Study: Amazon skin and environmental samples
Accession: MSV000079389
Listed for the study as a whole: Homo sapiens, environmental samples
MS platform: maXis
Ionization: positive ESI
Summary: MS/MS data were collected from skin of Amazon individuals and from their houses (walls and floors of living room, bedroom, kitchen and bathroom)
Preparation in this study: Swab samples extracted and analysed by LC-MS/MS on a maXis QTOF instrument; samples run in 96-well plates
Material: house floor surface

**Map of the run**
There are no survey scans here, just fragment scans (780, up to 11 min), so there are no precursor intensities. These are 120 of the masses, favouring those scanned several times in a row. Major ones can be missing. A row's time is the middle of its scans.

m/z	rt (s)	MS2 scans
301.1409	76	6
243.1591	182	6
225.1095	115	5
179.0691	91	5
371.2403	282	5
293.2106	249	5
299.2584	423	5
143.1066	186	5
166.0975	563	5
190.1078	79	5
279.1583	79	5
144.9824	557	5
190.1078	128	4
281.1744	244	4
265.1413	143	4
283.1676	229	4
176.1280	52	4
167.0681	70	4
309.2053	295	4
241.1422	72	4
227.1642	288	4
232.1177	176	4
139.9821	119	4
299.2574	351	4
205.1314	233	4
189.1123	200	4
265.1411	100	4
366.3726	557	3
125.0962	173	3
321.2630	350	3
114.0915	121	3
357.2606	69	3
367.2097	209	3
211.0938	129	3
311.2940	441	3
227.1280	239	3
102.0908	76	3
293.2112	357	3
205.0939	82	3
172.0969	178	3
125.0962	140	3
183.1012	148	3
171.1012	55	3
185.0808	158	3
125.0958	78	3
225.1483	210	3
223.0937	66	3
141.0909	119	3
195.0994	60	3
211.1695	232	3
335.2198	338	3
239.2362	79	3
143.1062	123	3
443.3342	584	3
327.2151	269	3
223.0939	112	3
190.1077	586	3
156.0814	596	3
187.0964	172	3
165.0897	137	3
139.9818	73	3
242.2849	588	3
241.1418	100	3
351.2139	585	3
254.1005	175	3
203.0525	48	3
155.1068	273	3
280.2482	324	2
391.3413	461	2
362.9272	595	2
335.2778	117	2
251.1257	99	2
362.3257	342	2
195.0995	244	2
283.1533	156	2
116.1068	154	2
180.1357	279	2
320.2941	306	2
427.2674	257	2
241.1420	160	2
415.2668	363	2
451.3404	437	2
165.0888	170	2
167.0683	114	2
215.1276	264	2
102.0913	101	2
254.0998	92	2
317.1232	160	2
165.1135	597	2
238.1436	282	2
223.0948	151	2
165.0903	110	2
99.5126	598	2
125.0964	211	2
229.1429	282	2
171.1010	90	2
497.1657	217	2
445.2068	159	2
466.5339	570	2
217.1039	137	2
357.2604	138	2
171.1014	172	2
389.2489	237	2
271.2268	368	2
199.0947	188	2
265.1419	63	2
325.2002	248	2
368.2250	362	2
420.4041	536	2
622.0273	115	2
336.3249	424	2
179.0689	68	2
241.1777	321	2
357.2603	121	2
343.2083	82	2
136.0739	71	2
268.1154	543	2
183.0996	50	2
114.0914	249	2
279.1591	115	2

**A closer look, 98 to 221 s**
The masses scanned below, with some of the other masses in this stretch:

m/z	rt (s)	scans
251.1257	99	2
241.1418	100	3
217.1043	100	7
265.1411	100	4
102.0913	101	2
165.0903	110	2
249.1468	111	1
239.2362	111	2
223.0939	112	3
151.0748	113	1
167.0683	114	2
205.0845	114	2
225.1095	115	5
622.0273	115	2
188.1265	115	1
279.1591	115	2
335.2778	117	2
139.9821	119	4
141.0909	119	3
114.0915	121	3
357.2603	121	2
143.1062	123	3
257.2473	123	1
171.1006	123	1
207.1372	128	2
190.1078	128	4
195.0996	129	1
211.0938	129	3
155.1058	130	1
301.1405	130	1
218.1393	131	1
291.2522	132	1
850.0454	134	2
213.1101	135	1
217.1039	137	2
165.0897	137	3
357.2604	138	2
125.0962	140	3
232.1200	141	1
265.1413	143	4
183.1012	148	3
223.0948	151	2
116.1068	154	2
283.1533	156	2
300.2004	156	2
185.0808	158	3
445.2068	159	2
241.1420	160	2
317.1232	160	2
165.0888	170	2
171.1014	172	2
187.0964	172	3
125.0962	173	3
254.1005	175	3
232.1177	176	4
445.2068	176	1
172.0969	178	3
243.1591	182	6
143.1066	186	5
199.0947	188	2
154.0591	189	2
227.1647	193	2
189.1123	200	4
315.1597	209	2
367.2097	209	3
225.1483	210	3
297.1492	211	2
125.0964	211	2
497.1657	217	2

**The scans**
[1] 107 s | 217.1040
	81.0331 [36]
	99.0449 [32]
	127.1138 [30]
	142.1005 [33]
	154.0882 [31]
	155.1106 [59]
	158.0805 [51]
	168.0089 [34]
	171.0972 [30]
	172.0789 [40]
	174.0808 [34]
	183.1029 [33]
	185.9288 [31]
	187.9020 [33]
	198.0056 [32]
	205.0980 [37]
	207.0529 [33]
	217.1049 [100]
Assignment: Mass differences fit CH2O2 to 171.0972.

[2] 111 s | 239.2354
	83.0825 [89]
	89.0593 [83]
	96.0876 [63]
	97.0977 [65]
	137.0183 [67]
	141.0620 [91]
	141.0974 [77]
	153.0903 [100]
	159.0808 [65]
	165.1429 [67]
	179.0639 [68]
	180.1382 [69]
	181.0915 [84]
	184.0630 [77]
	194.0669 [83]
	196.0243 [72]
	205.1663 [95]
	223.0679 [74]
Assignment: Ion formula probably C16H31O+. This scan alone may not settle the call. Some main peaks are unassigned, so the spectrum may be mixed.

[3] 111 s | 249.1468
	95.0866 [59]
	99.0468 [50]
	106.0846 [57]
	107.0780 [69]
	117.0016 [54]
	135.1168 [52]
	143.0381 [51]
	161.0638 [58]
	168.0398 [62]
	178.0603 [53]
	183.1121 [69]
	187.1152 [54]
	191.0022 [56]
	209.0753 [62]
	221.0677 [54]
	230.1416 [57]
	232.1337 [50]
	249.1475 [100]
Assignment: Ion formula probably C13H22NaO3+. Another ion of the same compound would help confirm this. Some main peaks are unassigned, so the spectrum may be mixed.

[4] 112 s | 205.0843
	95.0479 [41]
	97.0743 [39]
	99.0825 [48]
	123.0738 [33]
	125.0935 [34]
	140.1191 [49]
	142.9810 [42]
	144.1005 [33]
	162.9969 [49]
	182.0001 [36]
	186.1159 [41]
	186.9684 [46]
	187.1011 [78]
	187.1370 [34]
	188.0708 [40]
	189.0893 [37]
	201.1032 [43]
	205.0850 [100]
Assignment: Ion formula probably C10H14NaO3+. This scan alone may not settle the call. Some main peaks are unassigned, so the spectrum may be mixed.

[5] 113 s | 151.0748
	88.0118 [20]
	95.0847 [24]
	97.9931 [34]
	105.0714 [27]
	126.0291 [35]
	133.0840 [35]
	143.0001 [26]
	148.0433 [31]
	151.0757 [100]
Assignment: Ion formula probably C9H11O2+. This scan alone may not settle the call.

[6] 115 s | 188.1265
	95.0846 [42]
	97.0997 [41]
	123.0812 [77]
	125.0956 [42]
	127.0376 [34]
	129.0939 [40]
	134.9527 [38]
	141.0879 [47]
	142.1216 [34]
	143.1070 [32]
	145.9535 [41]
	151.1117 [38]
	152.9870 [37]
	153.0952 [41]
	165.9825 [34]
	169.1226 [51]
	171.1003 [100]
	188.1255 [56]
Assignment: Mass differences fit NH3 to 171.1003, CH2O2 to 142.1216. By mass alone: 143.1070 C8H15O2+.

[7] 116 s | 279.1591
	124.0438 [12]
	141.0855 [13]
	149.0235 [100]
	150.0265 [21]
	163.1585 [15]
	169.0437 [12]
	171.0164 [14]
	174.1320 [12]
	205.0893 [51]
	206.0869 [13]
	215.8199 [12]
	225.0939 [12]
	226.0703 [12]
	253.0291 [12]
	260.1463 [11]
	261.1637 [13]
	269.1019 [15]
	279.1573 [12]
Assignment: Tentatively Dibutyl phthalate, CCCCOC(=O)c1ccccc1C(=O)OCCCC or a related isomer (C16H22O4, [M+H]+). Some main peaks are unassigned, so the spectrum may be mixed.

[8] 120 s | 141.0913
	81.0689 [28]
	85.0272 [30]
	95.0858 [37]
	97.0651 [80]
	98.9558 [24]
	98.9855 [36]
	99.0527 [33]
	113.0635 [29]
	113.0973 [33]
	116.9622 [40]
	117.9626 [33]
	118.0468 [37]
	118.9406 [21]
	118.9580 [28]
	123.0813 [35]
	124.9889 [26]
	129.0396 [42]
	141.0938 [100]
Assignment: Mass differences fit H2O to 123.0813, CO to 113.0973, CH2O2 to 95.0858, C2H4O2 to 81.0689. By mass alone: 123.0813 C8H11O+, 97.0651 C6H9O+, 95.0858 C7H11+.

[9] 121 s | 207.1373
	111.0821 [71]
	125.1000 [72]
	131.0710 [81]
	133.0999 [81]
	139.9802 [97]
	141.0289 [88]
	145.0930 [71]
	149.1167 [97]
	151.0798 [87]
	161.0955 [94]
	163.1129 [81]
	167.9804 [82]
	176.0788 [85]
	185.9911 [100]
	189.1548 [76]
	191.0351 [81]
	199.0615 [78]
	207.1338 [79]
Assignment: Mass differences fit C2H6O to 161.0955.

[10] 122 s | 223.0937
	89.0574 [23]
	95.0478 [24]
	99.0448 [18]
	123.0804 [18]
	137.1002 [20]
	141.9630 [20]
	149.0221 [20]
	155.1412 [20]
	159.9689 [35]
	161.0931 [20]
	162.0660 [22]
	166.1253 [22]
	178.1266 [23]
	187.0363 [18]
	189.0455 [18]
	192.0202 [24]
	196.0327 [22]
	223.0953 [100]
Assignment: Ion formula probably C10H16NaO4+. This scan alone may not settle the call.

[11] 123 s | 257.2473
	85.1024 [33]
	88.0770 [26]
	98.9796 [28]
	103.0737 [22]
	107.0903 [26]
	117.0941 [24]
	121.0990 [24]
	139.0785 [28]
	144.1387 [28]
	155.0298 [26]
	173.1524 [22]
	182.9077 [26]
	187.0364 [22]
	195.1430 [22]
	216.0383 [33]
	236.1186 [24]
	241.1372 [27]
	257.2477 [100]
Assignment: Ion formula probably C16H33O2+. Some main peaks are unassigned, so the spectrum may be mixed.

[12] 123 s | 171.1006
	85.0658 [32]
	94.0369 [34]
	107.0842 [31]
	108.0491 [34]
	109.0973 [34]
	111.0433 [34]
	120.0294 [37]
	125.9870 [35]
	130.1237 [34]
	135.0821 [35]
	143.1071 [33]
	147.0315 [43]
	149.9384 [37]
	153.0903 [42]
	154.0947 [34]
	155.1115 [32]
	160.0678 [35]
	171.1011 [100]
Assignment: Ion formula probably C9H15O3+. This scan alone may not settle the call. Some main peaks are unassigned, so the spectrum may be mixed.

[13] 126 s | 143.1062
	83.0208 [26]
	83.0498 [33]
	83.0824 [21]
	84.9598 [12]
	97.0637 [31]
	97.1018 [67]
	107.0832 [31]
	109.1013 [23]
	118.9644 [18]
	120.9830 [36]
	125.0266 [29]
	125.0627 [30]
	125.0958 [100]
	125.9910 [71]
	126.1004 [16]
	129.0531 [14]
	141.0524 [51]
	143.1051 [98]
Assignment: Mass differences fit H2O to 125.0958, C2H6O to 97.0637. By mass alone: 109.1013 C8H13+, 97.1018 C7H13+, 83.0498 C5H7O+.

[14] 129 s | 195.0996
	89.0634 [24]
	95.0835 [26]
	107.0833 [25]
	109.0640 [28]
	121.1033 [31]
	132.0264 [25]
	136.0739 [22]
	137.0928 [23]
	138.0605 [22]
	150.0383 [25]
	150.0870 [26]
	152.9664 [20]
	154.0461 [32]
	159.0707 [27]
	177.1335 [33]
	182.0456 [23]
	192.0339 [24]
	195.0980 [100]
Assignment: Ion formula probably C9H16NaO3+. This scan alone may not settle the call. Some main peaks are unassigned, so the spectrum may be mixed.

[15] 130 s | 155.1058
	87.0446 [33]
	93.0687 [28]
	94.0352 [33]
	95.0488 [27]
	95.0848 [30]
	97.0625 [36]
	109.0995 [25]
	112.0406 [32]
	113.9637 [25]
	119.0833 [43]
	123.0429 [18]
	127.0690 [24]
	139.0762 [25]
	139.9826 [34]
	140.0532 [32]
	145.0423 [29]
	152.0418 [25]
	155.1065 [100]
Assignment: The ion is C9H15O2+. This scan alone may not settle the call.

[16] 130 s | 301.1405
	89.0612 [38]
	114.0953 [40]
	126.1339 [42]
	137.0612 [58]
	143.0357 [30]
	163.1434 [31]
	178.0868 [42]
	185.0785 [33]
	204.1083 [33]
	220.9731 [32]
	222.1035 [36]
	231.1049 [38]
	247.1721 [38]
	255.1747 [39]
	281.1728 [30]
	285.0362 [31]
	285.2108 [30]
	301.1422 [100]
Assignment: Ion formula probably C16H22NaO4+. This scan alone may not settle the call. Some main peaks are unassigned, so the spectrum may be mixed.

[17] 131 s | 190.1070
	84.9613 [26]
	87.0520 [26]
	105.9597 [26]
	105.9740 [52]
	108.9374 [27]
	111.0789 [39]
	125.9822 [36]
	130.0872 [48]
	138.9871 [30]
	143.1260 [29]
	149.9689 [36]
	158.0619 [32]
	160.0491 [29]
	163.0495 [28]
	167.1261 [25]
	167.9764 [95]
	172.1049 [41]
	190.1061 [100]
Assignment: Ion formula probably C8H16NO4+. This scan alone may not settle the call. Some main peaks are unassigned, so the spectrum may be mixed.

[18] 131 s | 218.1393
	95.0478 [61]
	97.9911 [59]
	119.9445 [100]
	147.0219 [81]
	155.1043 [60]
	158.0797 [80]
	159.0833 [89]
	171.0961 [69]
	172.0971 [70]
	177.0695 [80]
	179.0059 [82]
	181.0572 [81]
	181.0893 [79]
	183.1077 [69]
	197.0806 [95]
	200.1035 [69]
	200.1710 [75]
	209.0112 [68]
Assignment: Ion formula probably C10H20NO4+. Some main peaks are unassigned, so the spectrum may be mixed.

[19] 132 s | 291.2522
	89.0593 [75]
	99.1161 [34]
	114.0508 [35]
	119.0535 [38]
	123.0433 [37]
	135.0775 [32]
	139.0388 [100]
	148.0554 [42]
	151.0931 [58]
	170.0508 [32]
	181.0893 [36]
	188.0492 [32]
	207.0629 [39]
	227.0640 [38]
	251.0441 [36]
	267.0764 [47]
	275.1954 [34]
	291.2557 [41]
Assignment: By mass alone: 99.1161 C7H15+, 89.0593 C4H9O2+. Possible markers: 89.0593 (polyethylene glycol unit).

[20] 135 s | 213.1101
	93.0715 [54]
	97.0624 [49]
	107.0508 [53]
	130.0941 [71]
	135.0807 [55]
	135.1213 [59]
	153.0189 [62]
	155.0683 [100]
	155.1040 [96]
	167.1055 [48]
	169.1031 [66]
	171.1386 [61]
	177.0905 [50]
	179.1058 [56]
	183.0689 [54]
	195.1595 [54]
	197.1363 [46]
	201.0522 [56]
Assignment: Ion formula probably C9H18NaO4+. Another ion of the same compound would help confirm this. Some main peaks are unassigned, so the spectrum may be mixed.

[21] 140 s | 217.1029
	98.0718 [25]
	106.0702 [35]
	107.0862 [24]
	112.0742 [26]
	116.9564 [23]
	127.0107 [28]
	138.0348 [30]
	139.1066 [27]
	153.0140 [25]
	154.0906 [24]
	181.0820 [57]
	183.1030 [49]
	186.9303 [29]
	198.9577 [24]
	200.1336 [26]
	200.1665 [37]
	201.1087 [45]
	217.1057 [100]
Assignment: Mass differences fit 2 H2O to 181.0820. By mass alone: 107.0862 C8H11+.

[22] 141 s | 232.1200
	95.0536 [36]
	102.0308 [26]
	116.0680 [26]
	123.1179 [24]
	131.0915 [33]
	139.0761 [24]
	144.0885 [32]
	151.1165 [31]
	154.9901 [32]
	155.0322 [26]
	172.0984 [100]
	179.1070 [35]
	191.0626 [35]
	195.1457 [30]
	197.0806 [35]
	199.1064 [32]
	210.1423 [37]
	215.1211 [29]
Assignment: Ion formula probably C10H18NO5+. This scan alone may not settle the call. Some main peaks are unassigned, so the spectrum may be mixed.

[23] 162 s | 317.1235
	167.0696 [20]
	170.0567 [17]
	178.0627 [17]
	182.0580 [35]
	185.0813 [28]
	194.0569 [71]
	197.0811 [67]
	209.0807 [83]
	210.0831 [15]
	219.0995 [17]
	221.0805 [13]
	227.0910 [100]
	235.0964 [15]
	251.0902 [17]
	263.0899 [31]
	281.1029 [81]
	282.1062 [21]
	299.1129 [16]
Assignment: Likely formula C14H20O8 ([M+H]+, ion C14H21O8+).
Peaks: 167.0696 C9H11O3+; 170.0567 C8H10O4+•; 178.0627 C10H10O3+•; 182.0580 C9H10O4+•; 185.0813 C9H13O4+; 194.0569 C10H10O4+•; 197.0811 C10H13O4+; 209.0807 C11H13O4+; 221.0805 C12H13O4+; 227.0910 C11H15O5+ loss of C3H6O3; 235.0964 C13H15O4+; 251.0902 C13H15O5+; 263.0899 C14H15O5+ loss of 3 H2O; 281.1029 C14H17O6+ loss of 2 H2O; 299.1129 C14H19O7+ loss of H2O

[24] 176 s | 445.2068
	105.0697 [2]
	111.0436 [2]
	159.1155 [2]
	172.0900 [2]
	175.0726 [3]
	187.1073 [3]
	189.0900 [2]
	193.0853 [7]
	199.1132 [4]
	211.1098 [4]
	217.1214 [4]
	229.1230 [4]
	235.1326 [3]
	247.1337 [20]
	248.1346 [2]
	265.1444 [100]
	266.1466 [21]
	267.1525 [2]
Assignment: C21H32O10, [M+H]+: CC(C=CC1(O)C2(C)COC1(C)CC(OC1OC(CO)C(O)C(O)C1O)C2)=CC(=O)O or an isomer (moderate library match). Belongs to Prenol lipids.
Peaks: 111.0436 C6H7O2+; 193.0853 C11H13O3+; 217.1214 C14H17O2+; 229.1230 C15H17O2+; 235.1326 C14H19O3+; 247.1337 C15H19O3+; 265.1444 C15H21O4+

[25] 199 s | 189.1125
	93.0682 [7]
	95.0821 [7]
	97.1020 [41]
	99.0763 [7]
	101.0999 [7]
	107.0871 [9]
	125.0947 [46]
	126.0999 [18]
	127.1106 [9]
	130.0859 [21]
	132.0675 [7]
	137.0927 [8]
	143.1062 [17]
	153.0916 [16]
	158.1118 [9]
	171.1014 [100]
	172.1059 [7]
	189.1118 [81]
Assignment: The ion is C9H17O4+.
Peaks: 97.1020 C7H13+ loss of C2H4O4; 143.1062 C8H15O2+ loss of CH2O2; 153.0916 C9H13O2+ loss of 2 H2O; 171.1014 C9H15O3+ loss of H2O; 189.1118 C9H17O4+ (precursor)
Structure candidates for C9H16O4 [M+H]+, most likely first: Azelaic acid, O=C(O)CCCCCCCC(=O)O 24%; something else 76%

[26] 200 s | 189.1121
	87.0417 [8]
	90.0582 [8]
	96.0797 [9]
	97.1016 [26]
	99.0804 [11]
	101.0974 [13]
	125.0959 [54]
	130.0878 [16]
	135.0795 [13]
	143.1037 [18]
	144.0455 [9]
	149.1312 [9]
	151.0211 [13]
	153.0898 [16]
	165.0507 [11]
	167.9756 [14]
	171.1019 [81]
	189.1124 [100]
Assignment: The ion is C9H17O4+.
Peaks: 97.1016 C7H13+ loss of C2H4O4; 99.0804 C6H11O+ loss of C3H6O3; 125.0959 C8H13O+ loss of CH2O2 + H2O; 135.0795 C9H11O+ loss of 3 H2O; 171.1019 C9H15O3+ loss of H2O; 189.1124 C9H17O4+ (precursor)
Structure candidates for C9H16O4 [M+H]+, most likely first: Azelaic acid, O=C(O)CCCCCCCC(=O)O 32%; something else 68%

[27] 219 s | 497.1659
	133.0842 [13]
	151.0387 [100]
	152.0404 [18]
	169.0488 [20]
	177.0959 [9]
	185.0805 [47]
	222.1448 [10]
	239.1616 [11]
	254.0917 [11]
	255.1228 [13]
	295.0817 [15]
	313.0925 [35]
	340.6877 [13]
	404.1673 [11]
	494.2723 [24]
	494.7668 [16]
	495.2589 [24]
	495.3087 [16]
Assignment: The ion is C23H29O12+.
Peaks: 151.0387 C8H7O3+; 169.0488 C8H9O4+; 185.0805 C9H13O4+; 255.1228 C13H19O5+; 295.0817 C14H15O7+; 313.0925 C14H17O8+
Structure candidates for C23H28O12 [M+H]+, most likely first: COc1cc(C(=O)OCC2OC(Oc3cc(OC)c(OC)c(OC)c3)C(O)C(O)C2O)ccc1O 13%; something else 87%

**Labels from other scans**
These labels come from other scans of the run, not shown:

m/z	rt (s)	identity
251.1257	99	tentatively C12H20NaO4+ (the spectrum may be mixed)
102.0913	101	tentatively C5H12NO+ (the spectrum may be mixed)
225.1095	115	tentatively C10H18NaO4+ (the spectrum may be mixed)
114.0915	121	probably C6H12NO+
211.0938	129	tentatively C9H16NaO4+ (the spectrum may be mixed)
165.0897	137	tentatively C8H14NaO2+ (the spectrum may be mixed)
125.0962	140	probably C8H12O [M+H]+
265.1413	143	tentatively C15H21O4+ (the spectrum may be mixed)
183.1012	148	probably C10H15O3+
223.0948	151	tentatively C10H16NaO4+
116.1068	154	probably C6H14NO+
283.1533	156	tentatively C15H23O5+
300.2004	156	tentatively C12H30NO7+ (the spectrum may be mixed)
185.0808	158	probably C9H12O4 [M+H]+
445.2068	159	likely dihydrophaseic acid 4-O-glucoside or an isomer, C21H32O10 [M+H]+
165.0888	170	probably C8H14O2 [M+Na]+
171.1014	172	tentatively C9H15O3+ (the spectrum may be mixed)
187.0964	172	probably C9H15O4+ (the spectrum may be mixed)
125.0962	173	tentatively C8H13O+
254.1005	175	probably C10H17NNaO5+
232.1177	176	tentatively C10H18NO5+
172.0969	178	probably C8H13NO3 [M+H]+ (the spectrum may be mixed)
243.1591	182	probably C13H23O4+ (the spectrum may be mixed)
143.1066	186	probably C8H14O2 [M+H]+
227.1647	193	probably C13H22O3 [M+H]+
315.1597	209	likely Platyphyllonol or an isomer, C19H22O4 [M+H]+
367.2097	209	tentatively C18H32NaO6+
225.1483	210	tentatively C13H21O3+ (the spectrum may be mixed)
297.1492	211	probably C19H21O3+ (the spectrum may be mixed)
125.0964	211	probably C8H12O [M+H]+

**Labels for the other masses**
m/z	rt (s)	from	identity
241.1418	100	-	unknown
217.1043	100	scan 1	unknown
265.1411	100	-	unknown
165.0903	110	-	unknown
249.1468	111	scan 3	tentatively C13H22NaO3+ (the spectrum may be mixed)
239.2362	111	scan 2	tentatively C16H31O+ (the spectrum may be mixed)
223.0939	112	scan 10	tentatively C10H16NaO4+
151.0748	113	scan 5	tentatively C9H11O2+
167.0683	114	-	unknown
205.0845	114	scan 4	tentatively C10H14NaO3+ (the spectrum may be mixed)
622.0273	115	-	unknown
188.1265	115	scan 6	unknown
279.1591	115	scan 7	tentatively Dibutyl phthalate or an isomer, C16H22O4 [M+H]+ (the spectrum may be mixed), usually a lab contaminant
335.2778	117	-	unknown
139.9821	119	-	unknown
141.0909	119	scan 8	unknown
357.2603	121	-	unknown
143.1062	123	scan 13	unknown
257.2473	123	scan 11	tentatively C16H33O2+ (the spectrum may be mixed)
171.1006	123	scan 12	tentatively C9H15O3+ (the spectrum may be mixed)
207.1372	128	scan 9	unknown
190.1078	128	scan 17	tentatively C8H16NO4+ (the spectrum may be mixed)
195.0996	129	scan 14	tentatively C9H16NaO3+ (the spectrum may be mixed)
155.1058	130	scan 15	probably C9H15O2+
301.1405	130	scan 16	tentatively C16H22NaO4+ (the spectrum may be mixed)
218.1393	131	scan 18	tentatively C10H20NO4+ (the spectrum may be mixed)
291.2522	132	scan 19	unknown
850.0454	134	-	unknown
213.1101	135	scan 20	tentatively C9H18NaO4+ (the spectrum may be mixed)
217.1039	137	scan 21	unknown
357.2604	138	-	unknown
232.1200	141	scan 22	tentatively C10H18NO5+ (the spectrum may be mixed)
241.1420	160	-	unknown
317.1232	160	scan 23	probably C14H20O8 [M+H]+
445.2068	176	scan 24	tentatively CC(C=CC1(O)C2(C)COC1(C)CC(OC1OC(CO)C(O)C(O)C1O)C2)=CC(=O)O or an isomer, C21H32O10 [M+H]+
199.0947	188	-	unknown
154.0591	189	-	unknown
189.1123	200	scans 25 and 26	C9H17O4+
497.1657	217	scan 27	C23H29O12+